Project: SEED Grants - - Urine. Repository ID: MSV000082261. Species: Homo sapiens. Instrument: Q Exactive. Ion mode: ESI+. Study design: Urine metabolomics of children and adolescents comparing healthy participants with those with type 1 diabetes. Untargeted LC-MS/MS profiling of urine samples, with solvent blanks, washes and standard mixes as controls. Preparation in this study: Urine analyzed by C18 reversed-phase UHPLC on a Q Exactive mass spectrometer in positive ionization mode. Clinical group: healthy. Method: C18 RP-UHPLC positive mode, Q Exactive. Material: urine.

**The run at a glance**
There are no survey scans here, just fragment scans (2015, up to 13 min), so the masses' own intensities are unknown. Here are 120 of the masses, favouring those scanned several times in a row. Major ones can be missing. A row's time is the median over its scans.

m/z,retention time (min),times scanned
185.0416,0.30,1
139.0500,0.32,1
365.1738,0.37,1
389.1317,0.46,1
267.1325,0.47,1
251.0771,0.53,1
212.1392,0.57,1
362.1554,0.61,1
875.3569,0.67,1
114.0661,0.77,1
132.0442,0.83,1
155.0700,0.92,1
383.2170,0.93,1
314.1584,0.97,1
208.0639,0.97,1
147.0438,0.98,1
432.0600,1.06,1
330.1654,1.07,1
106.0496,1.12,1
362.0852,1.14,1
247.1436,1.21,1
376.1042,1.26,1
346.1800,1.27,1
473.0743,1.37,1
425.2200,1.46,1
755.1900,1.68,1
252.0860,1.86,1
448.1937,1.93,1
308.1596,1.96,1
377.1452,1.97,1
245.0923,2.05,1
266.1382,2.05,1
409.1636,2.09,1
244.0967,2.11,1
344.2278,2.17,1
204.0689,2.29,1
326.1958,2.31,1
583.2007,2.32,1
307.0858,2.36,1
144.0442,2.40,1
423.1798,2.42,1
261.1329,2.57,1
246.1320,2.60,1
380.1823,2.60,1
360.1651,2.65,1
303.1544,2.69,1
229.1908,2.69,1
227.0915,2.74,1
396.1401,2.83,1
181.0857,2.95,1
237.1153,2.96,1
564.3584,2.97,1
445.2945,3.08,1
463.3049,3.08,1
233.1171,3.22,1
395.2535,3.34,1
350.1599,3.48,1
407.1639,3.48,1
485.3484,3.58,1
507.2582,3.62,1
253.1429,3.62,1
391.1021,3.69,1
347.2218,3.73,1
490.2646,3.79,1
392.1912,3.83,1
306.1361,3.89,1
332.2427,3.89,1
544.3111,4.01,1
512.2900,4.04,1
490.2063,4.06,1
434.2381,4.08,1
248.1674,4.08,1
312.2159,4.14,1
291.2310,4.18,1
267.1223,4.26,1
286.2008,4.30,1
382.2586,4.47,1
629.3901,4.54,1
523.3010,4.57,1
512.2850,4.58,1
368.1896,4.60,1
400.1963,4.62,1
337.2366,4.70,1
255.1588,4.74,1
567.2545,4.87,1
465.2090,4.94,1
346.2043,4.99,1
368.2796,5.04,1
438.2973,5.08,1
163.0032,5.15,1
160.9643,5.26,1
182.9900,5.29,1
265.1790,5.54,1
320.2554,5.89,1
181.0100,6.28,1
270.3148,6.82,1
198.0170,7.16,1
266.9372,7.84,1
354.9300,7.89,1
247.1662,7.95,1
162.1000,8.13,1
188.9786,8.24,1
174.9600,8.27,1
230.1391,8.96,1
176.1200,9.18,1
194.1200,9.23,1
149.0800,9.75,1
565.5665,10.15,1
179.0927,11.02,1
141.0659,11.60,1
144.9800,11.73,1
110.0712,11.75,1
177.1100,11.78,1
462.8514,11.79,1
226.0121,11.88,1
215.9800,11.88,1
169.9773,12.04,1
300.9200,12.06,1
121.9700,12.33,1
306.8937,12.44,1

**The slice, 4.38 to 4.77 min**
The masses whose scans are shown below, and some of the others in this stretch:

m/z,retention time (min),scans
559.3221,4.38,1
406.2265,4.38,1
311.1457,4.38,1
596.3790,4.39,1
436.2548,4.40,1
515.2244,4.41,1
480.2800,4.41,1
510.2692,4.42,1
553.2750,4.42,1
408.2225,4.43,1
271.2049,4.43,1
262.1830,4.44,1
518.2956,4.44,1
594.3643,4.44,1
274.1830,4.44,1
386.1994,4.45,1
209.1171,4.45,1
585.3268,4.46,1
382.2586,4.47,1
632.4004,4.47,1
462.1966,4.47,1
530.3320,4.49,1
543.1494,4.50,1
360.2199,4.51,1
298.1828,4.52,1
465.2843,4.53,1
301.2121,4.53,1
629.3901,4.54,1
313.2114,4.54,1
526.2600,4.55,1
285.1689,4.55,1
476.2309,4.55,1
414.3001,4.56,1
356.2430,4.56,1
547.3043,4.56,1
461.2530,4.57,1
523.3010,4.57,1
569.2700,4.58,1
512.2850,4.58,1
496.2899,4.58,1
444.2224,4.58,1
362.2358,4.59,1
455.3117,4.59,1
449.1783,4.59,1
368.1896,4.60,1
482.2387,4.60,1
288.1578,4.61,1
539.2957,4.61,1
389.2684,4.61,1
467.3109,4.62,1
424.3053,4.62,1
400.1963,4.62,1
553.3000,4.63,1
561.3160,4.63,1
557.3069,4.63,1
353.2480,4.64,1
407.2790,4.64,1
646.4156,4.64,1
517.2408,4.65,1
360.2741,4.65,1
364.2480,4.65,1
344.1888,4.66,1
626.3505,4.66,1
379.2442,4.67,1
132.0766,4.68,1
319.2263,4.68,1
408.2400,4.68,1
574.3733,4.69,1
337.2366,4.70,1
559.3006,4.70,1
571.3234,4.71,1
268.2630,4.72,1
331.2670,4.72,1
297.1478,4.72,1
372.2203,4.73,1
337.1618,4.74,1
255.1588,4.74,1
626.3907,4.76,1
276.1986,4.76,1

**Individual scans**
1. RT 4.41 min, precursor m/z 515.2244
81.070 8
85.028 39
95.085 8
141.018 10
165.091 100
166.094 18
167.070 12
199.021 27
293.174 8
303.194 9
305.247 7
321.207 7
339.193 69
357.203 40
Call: Ion C26H36NaO9+, likely [M+Na]+ of C26H36O9; structure open.
Peak formulas, by exact mass: 81.070 C6H9+; 85.028 C4H5O2+; 95.085 C7H11+; 141.018 C6H5O4+; 165.091 C10H13O2+; 167.070 C9H11O3+; 199.021 C6H8NaO6+; 293.174 C17H25O4+; 305.247 C20H33O2+; 321.207 C19H29O4+; 339.193 C20H28NaO3+; 357.203 C20H30NaO4+

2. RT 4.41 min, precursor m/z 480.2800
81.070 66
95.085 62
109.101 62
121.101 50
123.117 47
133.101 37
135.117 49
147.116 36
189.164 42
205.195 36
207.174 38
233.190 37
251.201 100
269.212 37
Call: Ion formula probably C22H42NO10+. A better scan would help confirm this.
Peak formulas, by exact mass: 81.070 C6H9+; 95.085 C7H11+; 109.101 C8H13+; 121.101 C9H13+; 123.117 C9H15+; 133.101 C10H13+; 135.117 C10H15+; 147.116 C11H15+; 189.164 C14H21+; 205.195 C15H25+; 207.174 C14H23O+; 233.190 C16H25O+; 251.201 C16H27O2+; 269.212 C16H29O3+

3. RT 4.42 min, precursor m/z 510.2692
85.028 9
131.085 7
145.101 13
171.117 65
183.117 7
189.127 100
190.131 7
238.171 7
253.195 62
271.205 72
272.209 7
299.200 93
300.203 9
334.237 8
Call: Comes out with scan 1, and the two masses fit one molecule, C26H36O9, as [M+Na]+ there and [M+NH4]+ here. The ion is then C26H40NO9+.
Peak formulas, by exact mass: 85.028 C4H5O2+; 131.085 C10H11+; 145.101 C11H13+; 171.117 C13H15+; 183.117 C14H15+; 189.127 C13H17O+; 253.195 C19H25+; 271.205 C19H27O+; 299.200 C20H27O2+; 334.237 C20H32NO3+

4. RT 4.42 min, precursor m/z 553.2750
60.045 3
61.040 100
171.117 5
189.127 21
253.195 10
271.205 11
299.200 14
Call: Ranked ion formulas (unconfirmed): C27H41N2O10+, score 0.28. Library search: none.

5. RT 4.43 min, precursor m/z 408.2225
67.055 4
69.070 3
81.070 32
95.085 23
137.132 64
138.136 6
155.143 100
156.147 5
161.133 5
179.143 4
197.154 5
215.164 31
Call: Ion C18H34NO9+, likely [M+NH4]+ of C18H30O9; structure open.
Peak formulas, by exact mass: 67.055 C5H7+; 81.070 C6H9+; 95.085 C7H11+; 137.132 C10H17+; 155.143 C10H19O+; 161.133 C12H17+; 197.154 C12H21O2+; 215.164 C12H23O3+

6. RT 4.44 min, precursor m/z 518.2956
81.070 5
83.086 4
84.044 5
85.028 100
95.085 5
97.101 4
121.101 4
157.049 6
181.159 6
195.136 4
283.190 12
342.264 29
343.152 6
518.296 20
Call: Level 4: C25H43NO10 | [M+H]+.
Peak formulas, by exact mass: 81.070 C6H9+; 83.086 C6H11+; 84.044 C4H6NO+; 85.028 C4H5O2+; 95.085 C7H11+; 97.101 C7H13+; 121.101 C9H13+; 157.049 C7H9O4+; 181.159 C12H21O+; 283.190 C16H27O4+; 342.264 C19H36NO4+; 518.296 precursor

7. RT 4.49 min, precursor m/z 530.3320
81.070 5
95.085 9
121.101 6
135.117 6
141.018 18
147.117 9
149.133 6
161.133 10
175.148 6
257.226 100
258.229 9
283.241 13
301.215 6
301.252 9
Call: Ion C27H48NO9+, likely [M+NH4]+ of C27H44O9; structure open. Likely class: Steroids and steroid derivatives.
Ranked candidates for C27H44O9 [M+NH4]+: Pregnanetriol 3a-O-b-glucuronide, CC(O)C1(O)CCC2C3CCC4CC(OC5OC(C(=O)O)C(O)C(O)C5O)CCC4(C)C3CCC21C (36%); CC(O)C1CCC2C3CC(OC4OC(C(=O)O)C(O)C(O)C4O)C4CC(O)CCC4(C)C3CCC12C (7%); CC(O)C1CCC2C3CC(O)C4CC(OC5OC(C(=O)O)C(O)C(O)C5O)CCC4(C)C3CCC12C (6%); CC12CCC(O)CC1CCC1C2CCC2(C)C(C(CO)OC3OC(C(=O)O)C(O)C(O)C3O)CCC12 (4%); not listed (47%)
Peak formulas, by exact mass: 81.070 C6H9+; 95.085 C7H11+; 121.101 C9H13+; 135.117 C10H15+; 141.018 C6H5O4+; 147.117 C11H15+; 149.133 C11H17+; 161.133 C12H17+; 175.148 C13H19+; 257.226 C19H29+; 283.241 C21H31+; 301.252 C21H33O+

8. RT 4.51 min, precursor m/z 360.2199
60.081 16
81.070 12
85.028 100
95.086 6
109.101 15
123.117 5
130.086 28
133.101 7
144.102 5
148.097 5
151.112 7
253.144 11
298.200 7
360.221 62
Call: Ion formula probably C18H34NO4S+.
Peak formulas, by exact mass: 60.081 C3H10N+; 81.070 C6H9+; 85.028 C4H5O2+; 95.086 C7H11+; 109.101 C8H13+; 123.117 C9H15+; 130.086 C6H12NO2+; 133.101 C10H13+; 144.102 C7H14NO2+; 148.097 C6H14NO3+; 151.112 C10H15O+; 253.144 C14H21O4+; 298.200 C16H28NO4+; 360.221 precursor

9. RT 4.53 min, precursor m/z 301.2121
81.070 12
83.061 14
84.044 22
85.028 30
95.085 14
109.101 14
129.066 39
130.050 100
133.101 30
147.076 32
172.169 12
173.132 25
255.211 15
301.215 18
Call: Ion formula probably C15H29N2O4+. A better scan would help confirm this.
Peak formulas, by exact mass: 81.070 C6H9+; 83.061 C4H7N2+; 84.044 C4H6NO+; 85.028 C4H5O2+; 95.085 C7H11+; 109.101 C8H13+; 129.066 C5H9N2O2+; 130.050 C5H8NO3+; 133.101 C10H13+; 147.076 C5H11N2O3+; 172.169 C10H22NO+; 173.132 C13H17+; 301.215 precursor

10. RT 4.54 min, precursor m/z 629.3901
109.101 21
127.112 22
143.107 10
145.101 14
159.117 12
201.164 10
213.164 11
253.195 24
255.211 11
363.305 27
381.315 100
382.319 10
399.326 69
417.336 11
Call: Ion C33H57O11+, likely [M+H]+ of C33H56O11; structure open. Likely class: Steroids and steroid derivatives.
Peak formulas, by exact mass: 109.101 C8H13+; 127.112 C8H15O+; 143.107 C8H15O2+; 145.101 C11H13+; 159.117 C12H15+; 201.164 C15H21+; 213.164 C16H21+; 253.195 C19H25+; 255.211 C19H27+; 399.326 C27H43O2+; 417.336 C27H45O3+

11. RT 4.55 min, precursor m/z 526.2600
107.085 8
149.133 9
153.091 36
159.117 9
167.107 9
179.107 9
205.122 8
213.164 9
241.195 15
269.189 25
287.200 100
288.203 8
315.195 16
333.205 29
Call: Small ions: 159.117 C12H15+, 149.133 C11H17+, 107.085 C8H11+. Ranked ion formulas (unconfirmed): C21H40N3O12+, score 0.10. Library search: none.

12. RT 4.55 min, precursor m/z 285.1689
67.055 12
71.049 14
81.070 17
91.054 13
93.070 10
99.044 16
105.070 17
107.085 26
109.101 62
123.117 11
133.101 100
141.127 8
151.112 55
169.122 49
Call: Ion formula probably C15H25O5+.
Peak formulas, by exact mass: 67.055 C5H7+; 71.049 C4H7O+; 81.070 C6H9+; 91.054 C7H7+; 93.070 C7H9+; 99.044 C5H7O2+; 105.070 C8H9+; 107.085 C8H11+; 109.101 C8H13+; 123.117 C9H15+; 133.101 C10H13+; 141.127 C9H17O+; 151.112 C10H15O+; 169.122 C10H17O2+

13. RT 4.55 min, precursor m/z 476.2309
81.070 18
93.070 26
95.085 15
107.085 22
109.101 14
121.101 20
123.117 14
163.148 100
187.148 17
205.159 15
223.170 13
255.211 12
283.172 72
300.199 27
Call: Mass differences fit C6H8O6 to 300.199. Small ions: 163.148 C12H19+, 123.117 C9H15+, 121.101 C9H13+, 109.101 C8H13+, 107.085 C8H11+, 95.085 C7H11+, 93.070 C7H9+, 81.070 C6H9+. Ranked ion formulas (unconfirmed): C22H38NO8S+, score 0.45. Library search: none.

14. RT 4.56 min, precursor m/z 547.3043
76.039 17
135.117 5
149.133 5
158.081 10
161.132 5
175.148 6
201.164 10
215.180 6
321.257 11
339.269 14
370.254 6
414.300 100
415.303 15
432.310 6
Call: Composition C26H47N2O8S+; not identified further.

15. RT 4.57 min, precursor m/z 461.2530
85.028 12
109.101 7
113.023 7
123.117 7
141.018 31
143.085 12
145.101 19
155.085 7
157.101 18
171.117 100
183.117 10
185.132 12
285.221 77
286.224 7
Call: Composition C26H37O7+; not identified further.
Peak formulas, by exact mass: 85.028 C4H5O2+; 109.101 C8H13+; 113.023 C5H5O3+; 123.117 C9H15+; 141.018 C6H5O4+; 143.085 C11H11+; 145.101 C11H13+; 155.085 C12H11+; 157.101 C12H13+; 171.117 C13H15+; 183.117 C14H15+; 185.132 C14H17+; 285.221 C20H29O+

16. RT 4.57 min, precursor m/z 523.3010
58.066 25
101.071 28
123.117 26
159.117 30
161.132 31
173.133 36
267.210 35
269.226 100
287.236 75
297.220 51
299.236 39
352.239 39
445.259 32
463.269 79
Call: Ranked ion formulas (unconfirmed): C27H43N2O8+, score 0.57. If C27H43N2O8+: fragments: 463.269 C26H39O7+, 445.259 C26H37O6+, 299.236 C21H31O+, 297.220 C21H29O+, 287.236 C20H31O+, 269.226 C20H29+, 267.210 C20H27+, 173.133 C13H17+, 161.132 C12H17+, 159.117 C12H15+, 123.117 C9H15+, 101.071 C4H9N2O+, 58.066 C3H8N+. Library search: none.

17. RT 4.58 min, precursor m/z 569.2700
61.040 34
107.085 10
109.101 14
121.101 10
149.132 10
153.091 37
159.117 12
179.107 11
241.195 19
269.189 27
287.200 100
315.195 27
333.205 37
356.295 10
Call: Small ions: 159.117 C12H15+, 149.132 C11H17+, 121.101 C9H13+, 109.101 C8H13+, 107.085 C8H11+. Ranked ion formulas (unconfirmed): C27H41N2O11+, score 0.31. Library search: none.

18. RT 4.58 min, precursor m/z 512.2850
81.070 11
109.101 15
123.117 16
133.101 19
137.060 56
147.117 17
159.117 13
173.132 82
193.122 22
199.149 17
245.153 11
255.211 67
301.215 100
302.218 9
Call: Ion C26H42NO9+, likely [M+NH4]+ of C26H38O9; structure open. A better scan would help confirm this.
Peak formulas, by exact mass: 81.070 C6H9+; 109.101 C8H13+; 123.117 C9H15+; 133.101 C10H13+; 137.060 C8H9O2+; 147.117 C11H15+; 159.117 C12H15+; 173.132 C13H17+; 193.122 C12H17O2+; 199.149 C15H19+; 245.153 C16H21O2+; 255.211 C19H27+; 301.215 C20H29O2+

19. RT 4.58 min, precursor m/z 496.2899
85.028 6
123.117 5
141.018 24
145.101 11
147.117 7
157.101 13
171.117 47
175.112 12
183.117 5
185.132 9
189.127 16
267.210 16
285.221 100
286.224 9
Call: Ion C26H42NO8+, likely [M+NH4]+ of C26H38O8; structure open.
Peak formulas, by exact mass: 85.028 C4H5O2+; 123.117 C9H15+; 141.018 C6H5O4+; 145.101 C11H13+; 147.117 C11H15+; 157.101 C12H13+; 171.117 C13H15+; 175.112 C12H15O+; 183.117 C14H15+; 185.132 C14H17+; 189.127 C13H17O+; 267.210 C20H27+; 285.221 C20H29O+

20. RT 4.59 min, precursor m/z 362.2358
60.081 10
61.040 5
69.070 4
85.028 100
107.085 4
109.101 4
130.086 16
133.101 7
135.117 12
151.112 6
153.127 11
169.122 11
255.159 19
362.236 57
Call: Ion formula probably C18H36NO4S+. Likely class: Fatty Acyls.
Ranked candidates for C18H36NO4S [M]+: C[N+](C)(C)CC(CC(=O)O)OC(=O)CCCCCCCCCCS (in silico) (8%); CSCCCCCCCCCC(=O)OC(CC(=O)O)C[N+](C)(C)C (in silico) (8%); not listed (84%)
Peak formulas, by exact mass: 60.081 C3H10N+; 85.028 C4H5O2+; 107.085 C8H11+; 109.101 C8H13+; 130.086 C6H12NO2+; 133.101 C10H13+; 135.117 C10H15+; 151.112 C10H15O+; 153.127 C10H17O+; 169.122 C10H17O2+; 255.159 C14H23O4+; 362.236 precursor

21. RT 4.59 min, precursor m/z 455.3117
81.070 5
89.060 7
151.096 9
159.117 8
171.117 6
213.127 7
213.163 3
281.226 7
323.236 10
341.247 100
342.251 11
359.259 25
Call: Small ions: 171.117 C13H15+, 159.117 C12H15+, 89.060 C4H9O2+, 81.070 C6H9+. Ranked ion formulas (unconfirmed): C24H43N2O6+, score 0.44. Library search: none.

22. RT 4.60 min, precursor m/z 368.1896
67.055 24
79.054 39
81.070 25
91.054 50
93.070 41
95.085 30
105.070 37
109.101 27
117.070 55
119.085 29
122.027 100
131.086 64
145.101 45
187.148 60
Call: Ion C19H30NO4S+, likely [M+H]+ of C19H29NO4S; structure open.
Peak formulas, by exact mass: 67.055 C5H7+; 79.054 C6H7+; 81.070 C6H9+; 91.054 C7H7+; 93.070 C7H9+; 95.085 C7H11+; 105.070 C8H9+; 109.101 C8H13+; 117.070 C9H9+; 119.085 C9H11+; 122.027 C3H8NO2S+; 131.086 C10H11+; 145.101 C11H13+; 187.148 C14H19+

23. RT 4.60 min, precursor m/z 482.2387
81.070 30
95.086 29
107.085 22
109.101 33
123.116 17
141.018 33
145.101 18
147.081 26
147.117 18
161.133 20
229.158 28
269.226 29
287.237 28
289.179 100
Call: Ranked ion formulas (unconfirmed): C24H36NO9+, score 0.77. The first would be C24H32O9 as [M+NH4]+. If C24H36NO9+: assigned product ions: 289.179 C18H25O3+, 287.237 C20H31O+, 269.226 C20H29+, 229.158 C16H21O+, 161.133 C12H17+, 147.117 C11H15+, 147.081 C10H11O+, 145.101 C11H13+, 141.018 C6H5O4+, 123.116 C9H15+, 109.101 C8H13+, 107.085 C8H11+, 95.086 C7H11+, 81.070 C6H9+. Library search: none.

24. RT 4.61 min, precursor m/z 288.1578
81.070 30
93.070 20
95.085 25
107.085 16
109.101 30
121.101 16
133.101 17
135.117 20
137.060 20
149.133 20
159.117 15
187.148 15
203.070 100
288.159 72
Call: Ion formula probably C17H22NO3+. A better scan would help confirm this.
Peak formulas, by exact mass: 81.070 C6H9+; 93.070 C7H9+; 95.085 C7H11+; 107.085 C8H11+; 109.101 C8H13+; 121.101 C9H13+; 133.101 C10H13+; 135.117 C10H15+; 137.060 C8H9O2+; 149.133 C11H17+; 159.117 C12H15+; 187.148 C14H19+; 203.070 C12H11O3+; 288.159 precursor

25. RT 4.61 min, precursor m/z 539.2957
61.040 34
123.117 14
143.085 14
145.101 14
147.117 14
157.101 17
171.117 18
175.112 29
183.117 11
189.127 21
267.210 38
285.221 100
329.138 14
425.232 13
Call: Ranked ion formulas (unconfirmed): C27H43N2O9+, score 0.51. If C27H43N2O9+: assigned ions: 425.232 C26H33O5+, 285.221 C20H29O+, 267.210 C20H27+, 189.127 C13H17O+, 183.117 C14H15+, 175.112 C12H15O+, 171.117 C13H15+, 157.101 C12H13+, 147.117 C11H15+, 145.101 C11H13+, 143.085 C11H11+, 123.117 C9H15+. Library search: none.

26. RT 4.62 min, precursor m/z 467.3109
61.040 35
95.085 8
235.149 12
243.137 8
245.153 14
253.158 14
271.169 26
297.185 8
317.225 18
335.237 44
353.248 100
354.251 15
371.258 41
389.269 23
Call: Small ions: 95.085 C7H11+. Ranked ion formulas (unconfirmed): C25H43N2O6+, score 0.41. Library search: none.

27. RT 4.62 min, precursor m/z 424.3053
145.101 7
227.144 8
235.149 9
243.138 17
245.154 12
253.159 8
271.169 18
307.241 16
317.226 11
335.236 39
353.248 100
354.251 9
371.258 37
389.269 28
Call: [M+NH4]+ of C24H38O5; best candidate, uncertain: 7-Ketodeoxycholic acid, CC(CCC(=O)O)C1CCC2C3C(=O)CC4CC(O)CCC4(C)C3CC(O)C12C. Likely class: Steroids and steroid derivatives.
Ranked candidates for C24H38O5 [M+NH4]+: 7-Ketodeoxycholic acid, CC(CCC(=O)O)C1CCC2C3C(=O)CC4CC(O)CCC4(C)C3CC(O)C12C (66%); not listed (34%)
Peak formulas, by exact mass: 145.101 C11H13+; 227.144 C16H19O+; 307.241 C23H31+; 335.236 C24H31O+; 353.248 C24H33O2+; 371.258 C24H35O3+; 389.269 C24H37O4+

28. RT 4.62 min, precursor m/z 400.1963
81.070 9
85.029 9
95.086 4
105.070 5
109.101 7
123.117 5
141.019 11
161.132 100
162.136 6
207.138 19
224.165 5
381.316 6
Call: [M+NH4]+ of C19H26O8; a weak lead is CC(C)Cc1ccc(C(C)C(=O)OC2OC(C(=O)O)C(O)C(O)C2O)cc1 or something close to it. Likely class: Organooxygen compounds.
Peak formulas, by exact mass: 81.070 C6H9+; 85.029 C4H5O2+; 95.086 C7H11+; 105.070 C8H9+; 109.101 C8H13+; 123.117 C9H15+; 141.019 C6H5O4+; 161.132 C12H17+; 207.138 C13H19O2+; 224.165 C13H22NO2+

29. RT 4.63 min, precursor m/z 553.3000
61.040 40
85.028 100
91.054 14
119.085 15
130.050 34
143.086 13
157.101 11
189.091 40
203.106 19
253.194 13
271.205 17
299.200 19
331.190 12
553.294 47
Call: Ion formula probably C29H45O10+.
Peak formulas, by exact mass: 85.028 C4H5O2+; 91.054 C7H7+; 119.085 C9H11+; 143.086 C11H11+; 157.101 C12H13+; 189.091 C12H13O2+; 203.106 C13H15O2+; 253.194 C19H25+; 271.205 C19H27O+; 299.200 C20H27O2+; 331.190 C20H27O4+; 553.294 precursor

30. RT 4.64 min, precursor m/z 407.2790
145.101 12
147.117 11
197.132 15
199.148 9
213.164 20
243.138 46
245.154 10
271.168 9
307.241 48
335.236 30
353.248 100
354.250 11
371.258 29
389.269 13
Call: Appears at about the same time as scan 27, and the two masses fit one molecule, C24H38O5, as [M+NH4]+ there and [M+H]+ here. From this scan alone: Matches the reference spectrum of 3-alpha-7-beta-12-keto. Formula C24H38O5, ion [M+H]+, structure CC(CCC(=O)O)C1CCC2C3C(O)CC4CC(O)CCC4(C)C3CC(=O)C12C. Class: Lipids and lipid-like molecules > Steroids and steroid derivatives.
Peak formulas, by exact mass: 145.101 C11H13+; 147.117 C11H15+; 197.132 C15H17+; 199.148 C15H19+; 213.164 C16H21+; 245.154 C16H21O2+; 307.241 C23H31+; 335.236 C24H31O+; 353.248 C24H33O2+; 371.258 C24H35O3+; 389.269 C24H37O4+

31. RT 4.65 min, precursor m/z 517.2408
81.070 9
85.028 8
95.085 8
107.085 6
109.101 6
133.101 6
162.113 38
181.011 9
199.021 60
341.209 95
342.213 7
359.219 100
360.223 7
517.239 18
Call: Appears at about the same time as scan 18, and the two masses fit one molecule, C26H38O9, as [M+NH4]+ there and [M+Na]+ here. So this ion is probably C26H38NaO9+.
Ranked candidates for C26H38O9 [M+Na]+: CC12CCC3C(CCC4C(C)(C(=O)OC5OC(C(=O)O)C(O)C(O)C5O)CCCC34C)(CC1=O)C2 (in silico) (7%); Virescenoside Z8, C=CC1(C)C=C2C=CC3C(C)(CC(O)C(O)C3(C)COC3OC(C(=O)O)C(O)C(O)C3O)C2CC1 (5%); not listed (88%)
Peak formulas, by exact mass: 81.070 C6H9+; 85.028 C4H5O2+; 95.085 C7H11+; 107.085 C8H11+; 109.101 C8H13+; 133.101 C10H13+; 181.011 C6H6NaO5+; 199.021 C6H8NaO6+; 341.209 C20H30NaO3+; 359.219 C20H32NaO4+; 517.239 precursor

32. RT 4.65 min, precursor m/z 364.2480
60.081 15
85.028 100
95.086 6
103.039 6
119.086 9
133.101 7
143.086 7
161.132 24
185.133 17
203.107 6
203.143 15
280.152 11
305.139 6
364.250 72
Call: Composition C21H34NO4+; not identified further. Likely class: Fatty Acyls.
Peak formulas, by exact mass: 60.081 C3H10N+; 85.028 C4H5O2+; 95.086 C7H11+; 103.039 C4H7O3+; 119.086 C9H11+; 133.101 C10H13+; 143.086 C11H11+; 161.132 C12H17+; 185.133 C14H17+; 203.107 C13H15O2+; 203.143 C14H19O+; 364.250 precursor

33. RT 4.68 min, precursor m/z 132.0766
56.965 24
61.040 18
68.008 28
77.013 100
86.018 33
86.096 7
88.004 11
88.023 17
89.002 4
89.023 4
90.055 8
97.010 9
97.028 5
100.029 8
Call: Ion C4H10N3O2+, likely [M+H]+ of C4H9N3O2; structure open. Much of the strong signal is not assigned to this ion.

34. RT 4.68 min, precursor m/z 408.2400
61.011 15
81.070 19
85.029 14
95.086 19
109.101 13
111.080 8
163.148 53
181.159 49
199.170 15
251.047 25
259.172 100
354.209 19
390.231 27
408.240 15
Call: Mass differences fit H2O to 390.231, 3 H2O to 354.209. Ranked ion formulas (unconfirmed): C19H38NO6S+, score 0.66. The first would be C19H37NO6S as [M+H]+. If C19H38NO6S+: assigned product ions: 390.231 C19H36NO5S+, 354.209 C19H32NO3S+, 259.172 C14H27O2S+, 199.170 C12H23O2+, 181.159 C12H21O+, 163.148 C12H19+, 111.080 C7H11O+, 109.101 C8H13+, 95.086 C7H11+, 85.029 C4H5O2+, 81.070 C6H9+, 61.011 C2H5S+. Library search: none.

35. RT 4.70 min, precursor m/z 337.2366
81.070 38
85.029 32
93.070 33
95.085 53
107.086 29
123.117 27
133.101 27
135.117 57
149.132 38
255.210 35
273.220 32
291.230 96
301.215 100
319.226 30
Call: Ion C20H33O4+, likely [M+H]+ of C20H32O4; structure open. Likely class: Prenol lipids.
Peak formulas, by exact mass: 81.070 C6H9+; 85.029 C4H5O2+; 93.070 C7H9+; 95.085 C7H11+; 107.086 C8H11+; 123.117 C9H15+; 133.101 C10H13+; 135.117 C10H15+; 149.132 C11H17+; 255.210 C19H27+; 273.220 C19H29O+; 301.215 C20H29O2+; 319.226 C20H31O3+

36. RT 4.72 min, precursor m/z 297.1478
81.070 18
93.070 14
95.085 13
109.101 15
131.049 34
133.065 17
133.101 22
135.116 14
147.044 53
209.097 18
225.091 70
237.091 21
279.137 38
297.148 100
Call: Ion formula probably C19H21O3+.
Peak formulas, by exact mass: 81.070 C6H9+; 93.070 C7H9+; 95.085 C7H11+; 109.101 C8H13+; 131.049 C9H7O+; 133.065 C9H9O+; 133.101 C10H13+; 135.116 C10H15+; 147.044 C9H7O2+; 209.097 C15H13O+; 225.091 C15H13O2+; 237.091 C16H13O2+; 279.137 C19H19O2+; 297.148 precursor

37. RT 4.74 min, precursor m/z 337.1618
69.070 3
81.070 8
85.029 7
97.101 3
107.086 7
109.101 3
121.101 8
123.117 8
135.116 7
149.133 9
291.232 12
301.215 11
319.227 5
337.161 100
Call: Composition C16H26NaO6+; not identified further. Another ion of the same compound would help confirm this.
Peak formulas, by exact mass: 69.070 C5H9+; 81.070 C6H9+; 85.029 C4H5O2+; 97.101 C7H13+; 107.086 C8H11+; 109.101 C8H13+; 121.101 C9H13+; 123.117 C9H15+; 135.116 C10H15+; 149.133 C11H17+; 337.161 precursor

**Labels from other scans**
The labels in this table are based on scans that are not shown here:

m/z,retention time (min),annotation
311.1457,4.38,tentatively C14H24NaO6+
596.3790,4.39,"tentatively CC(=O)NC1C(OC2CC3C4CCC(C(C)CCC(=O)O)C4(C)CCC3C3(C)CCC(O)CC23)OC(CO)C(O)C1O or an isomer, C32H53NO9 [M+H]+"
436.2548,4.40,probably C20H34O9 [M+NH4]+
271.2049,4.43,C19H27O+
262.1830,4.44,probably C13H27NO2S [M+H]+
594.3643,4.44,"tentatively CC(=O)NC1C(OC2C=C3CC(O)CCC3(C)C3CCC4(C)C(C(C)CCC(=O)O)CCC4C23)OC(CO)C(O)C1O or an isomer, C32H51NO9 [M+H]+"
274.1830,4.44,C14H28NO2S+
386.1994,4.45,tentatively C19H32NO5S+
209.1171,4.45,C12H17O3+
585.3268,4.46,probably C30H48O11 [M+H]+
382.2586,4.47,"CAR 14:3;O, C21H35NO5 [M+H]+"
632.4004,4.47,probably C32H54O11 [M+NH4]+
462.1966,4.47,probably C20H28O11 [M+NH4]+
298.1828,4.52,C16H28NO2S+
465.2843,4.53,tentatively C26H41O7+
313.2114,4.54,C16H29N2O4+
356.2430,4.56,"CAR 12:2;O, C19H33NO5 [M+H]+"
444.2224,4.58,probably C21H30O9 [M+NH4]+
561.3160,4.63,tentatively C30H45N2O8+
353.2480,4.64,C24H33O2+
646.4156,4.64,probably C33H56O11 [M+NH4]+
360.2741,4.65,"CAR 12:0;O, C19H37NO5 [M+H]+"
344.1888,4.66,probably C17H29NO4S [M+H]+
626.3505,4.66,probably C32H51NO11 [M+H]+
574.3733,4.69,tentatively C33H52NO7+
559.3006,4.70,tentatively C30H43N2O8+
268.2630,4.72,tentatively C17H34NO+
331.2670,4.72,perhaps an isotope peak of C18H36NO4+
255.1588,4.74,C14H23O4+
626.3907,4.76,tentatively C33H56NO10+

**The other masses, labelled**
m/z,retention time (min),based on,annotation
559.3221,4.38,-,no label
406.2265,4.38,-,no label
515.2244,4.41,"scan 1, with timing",probably [M+Na]+ of the molecule that gives 510.2692 (C26H36O9)
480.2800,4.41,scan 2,tentatively C22H42NO10+
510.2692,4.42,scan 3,probably C26H36O9 [M+NH4]+
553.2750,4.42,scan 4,no label
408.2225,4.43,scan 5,probably C18H30O9 [M+NH4]+
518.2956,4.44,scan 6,probably C25H43NO10 [M+H]+
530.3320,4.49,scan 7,probably C27H44O9 [M+NH4]+
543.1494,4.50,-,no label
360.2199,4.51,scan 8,tentatively C18H34NO4S+
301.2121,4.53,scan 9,tentatively C15H29N2O4+
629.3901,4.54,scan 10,probably C33H56O11 [M+H]+
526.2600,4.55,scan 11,no label
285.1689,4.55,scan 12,tentatively C15H25O5+
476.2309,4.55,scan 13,no label
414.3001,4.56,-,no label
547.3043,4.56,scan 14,probably C26H47N2O8S+
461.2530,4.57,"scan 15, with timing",probably [M+H-H2O]+ of the molecule that gives 496.2899 (C26H38O8)
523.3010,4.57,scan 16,no label
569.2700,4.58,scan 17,no label
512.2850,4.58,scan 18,probably C26H38O9 [M+NH4]+
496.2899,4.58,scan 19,probably C26H38O8 [M+NH4]+
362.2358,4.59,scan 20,tentatively C18H36NO4S+
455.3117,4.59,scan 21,no label
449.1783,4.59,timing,probably [M+Na]+ of the molecule that gives 444.2224 (C21H30O9)
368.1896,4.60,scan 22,probably C19H29NO4S [M+H]+
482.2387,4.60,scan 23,no label
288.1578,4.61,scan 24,tentatively C17H22NO3+
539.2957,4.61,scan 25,no label
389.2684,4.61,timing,probably [M+H-H2O]+ of the molecule that gives 407.2790 (putatively 3-alpha-7-beta-12-keto)
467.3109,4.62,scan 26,no label
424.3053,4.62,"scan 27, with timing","tentatively 7-Ketodeoxycholic acid, C24H38O5 [M+NH4]+, though it may just be [M+NH4]+ of the molecule that gives 407.2790 (putatively 3-alpha-7-beta-12-keto)"
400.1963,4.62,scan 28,"tentatively CC(C)Cc1ccc(C(C)C(=O)OC2OC(C(=O)O)C(O)C(O)C2O)cc1 or an isomer, C19H26O8 [M+NH4]+"
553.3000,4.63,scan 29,tentatively C29H45O10+
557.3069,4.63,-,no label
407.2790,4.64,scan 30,"putatively 3-alpha-7-beta-12-keto, C24H38O5 [M+H]+"
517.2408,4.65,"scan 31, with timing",probably [M+Na]+ of the molecule that gives 512.2850 (C26H38O9)
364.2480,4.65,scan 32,C21H34NO4+
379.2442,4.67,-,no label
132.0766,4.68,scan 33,probably C4H9N3O2 [M+H]+ (the spectrum may be mixed)
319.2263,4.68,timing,probably [M+H-H2O]+ of the molecule that gives 337.2366 (C20H32O4)
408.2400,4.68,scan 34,no label
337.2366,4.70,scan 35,probably C20H32O4 [M+H]+
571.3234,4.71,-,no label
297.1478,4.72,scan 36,tentatively C19H21O3+
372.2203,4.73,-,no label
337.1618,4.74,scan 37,probably C16H26NaO6+
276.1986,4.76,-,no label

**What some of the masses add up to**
- At 4.42 min, 2 masses probably come from one molecule, C26H36O9: 510.2692 [M+NH4]+ and 515.2244 [M+Na]+.
- At 4.58 min, 2 masses probably come from one molecule, C26H38O9: 512.2850 [M+NH4]+ and 517.2408 [M+Na]+.
- At 4.58 min, 2 masses probably come from one molecule, C26H38O8: 496.2899 [M+NH4]+ and 461.2530 [M+H-H2O]+.
- At 4.58 min, 2 masses probably come from one molecule, C21H30O9: 444.2224 [M+NH4]+ and 449.1783 [M+Na]+.
- At 4.64 min, 2 masses probably come from one molecule, putatively 3-alpha-7-beta-12-keto (C24H38O5): 407.2790 [M+H]+ and 389.2684 [M+H-H2O]+.
- At 4.70 min, 2 masses probably come from one molecule, C20H32O4: 337.2366 [M+H]+ and 319.2263 [M+H-H2O]+.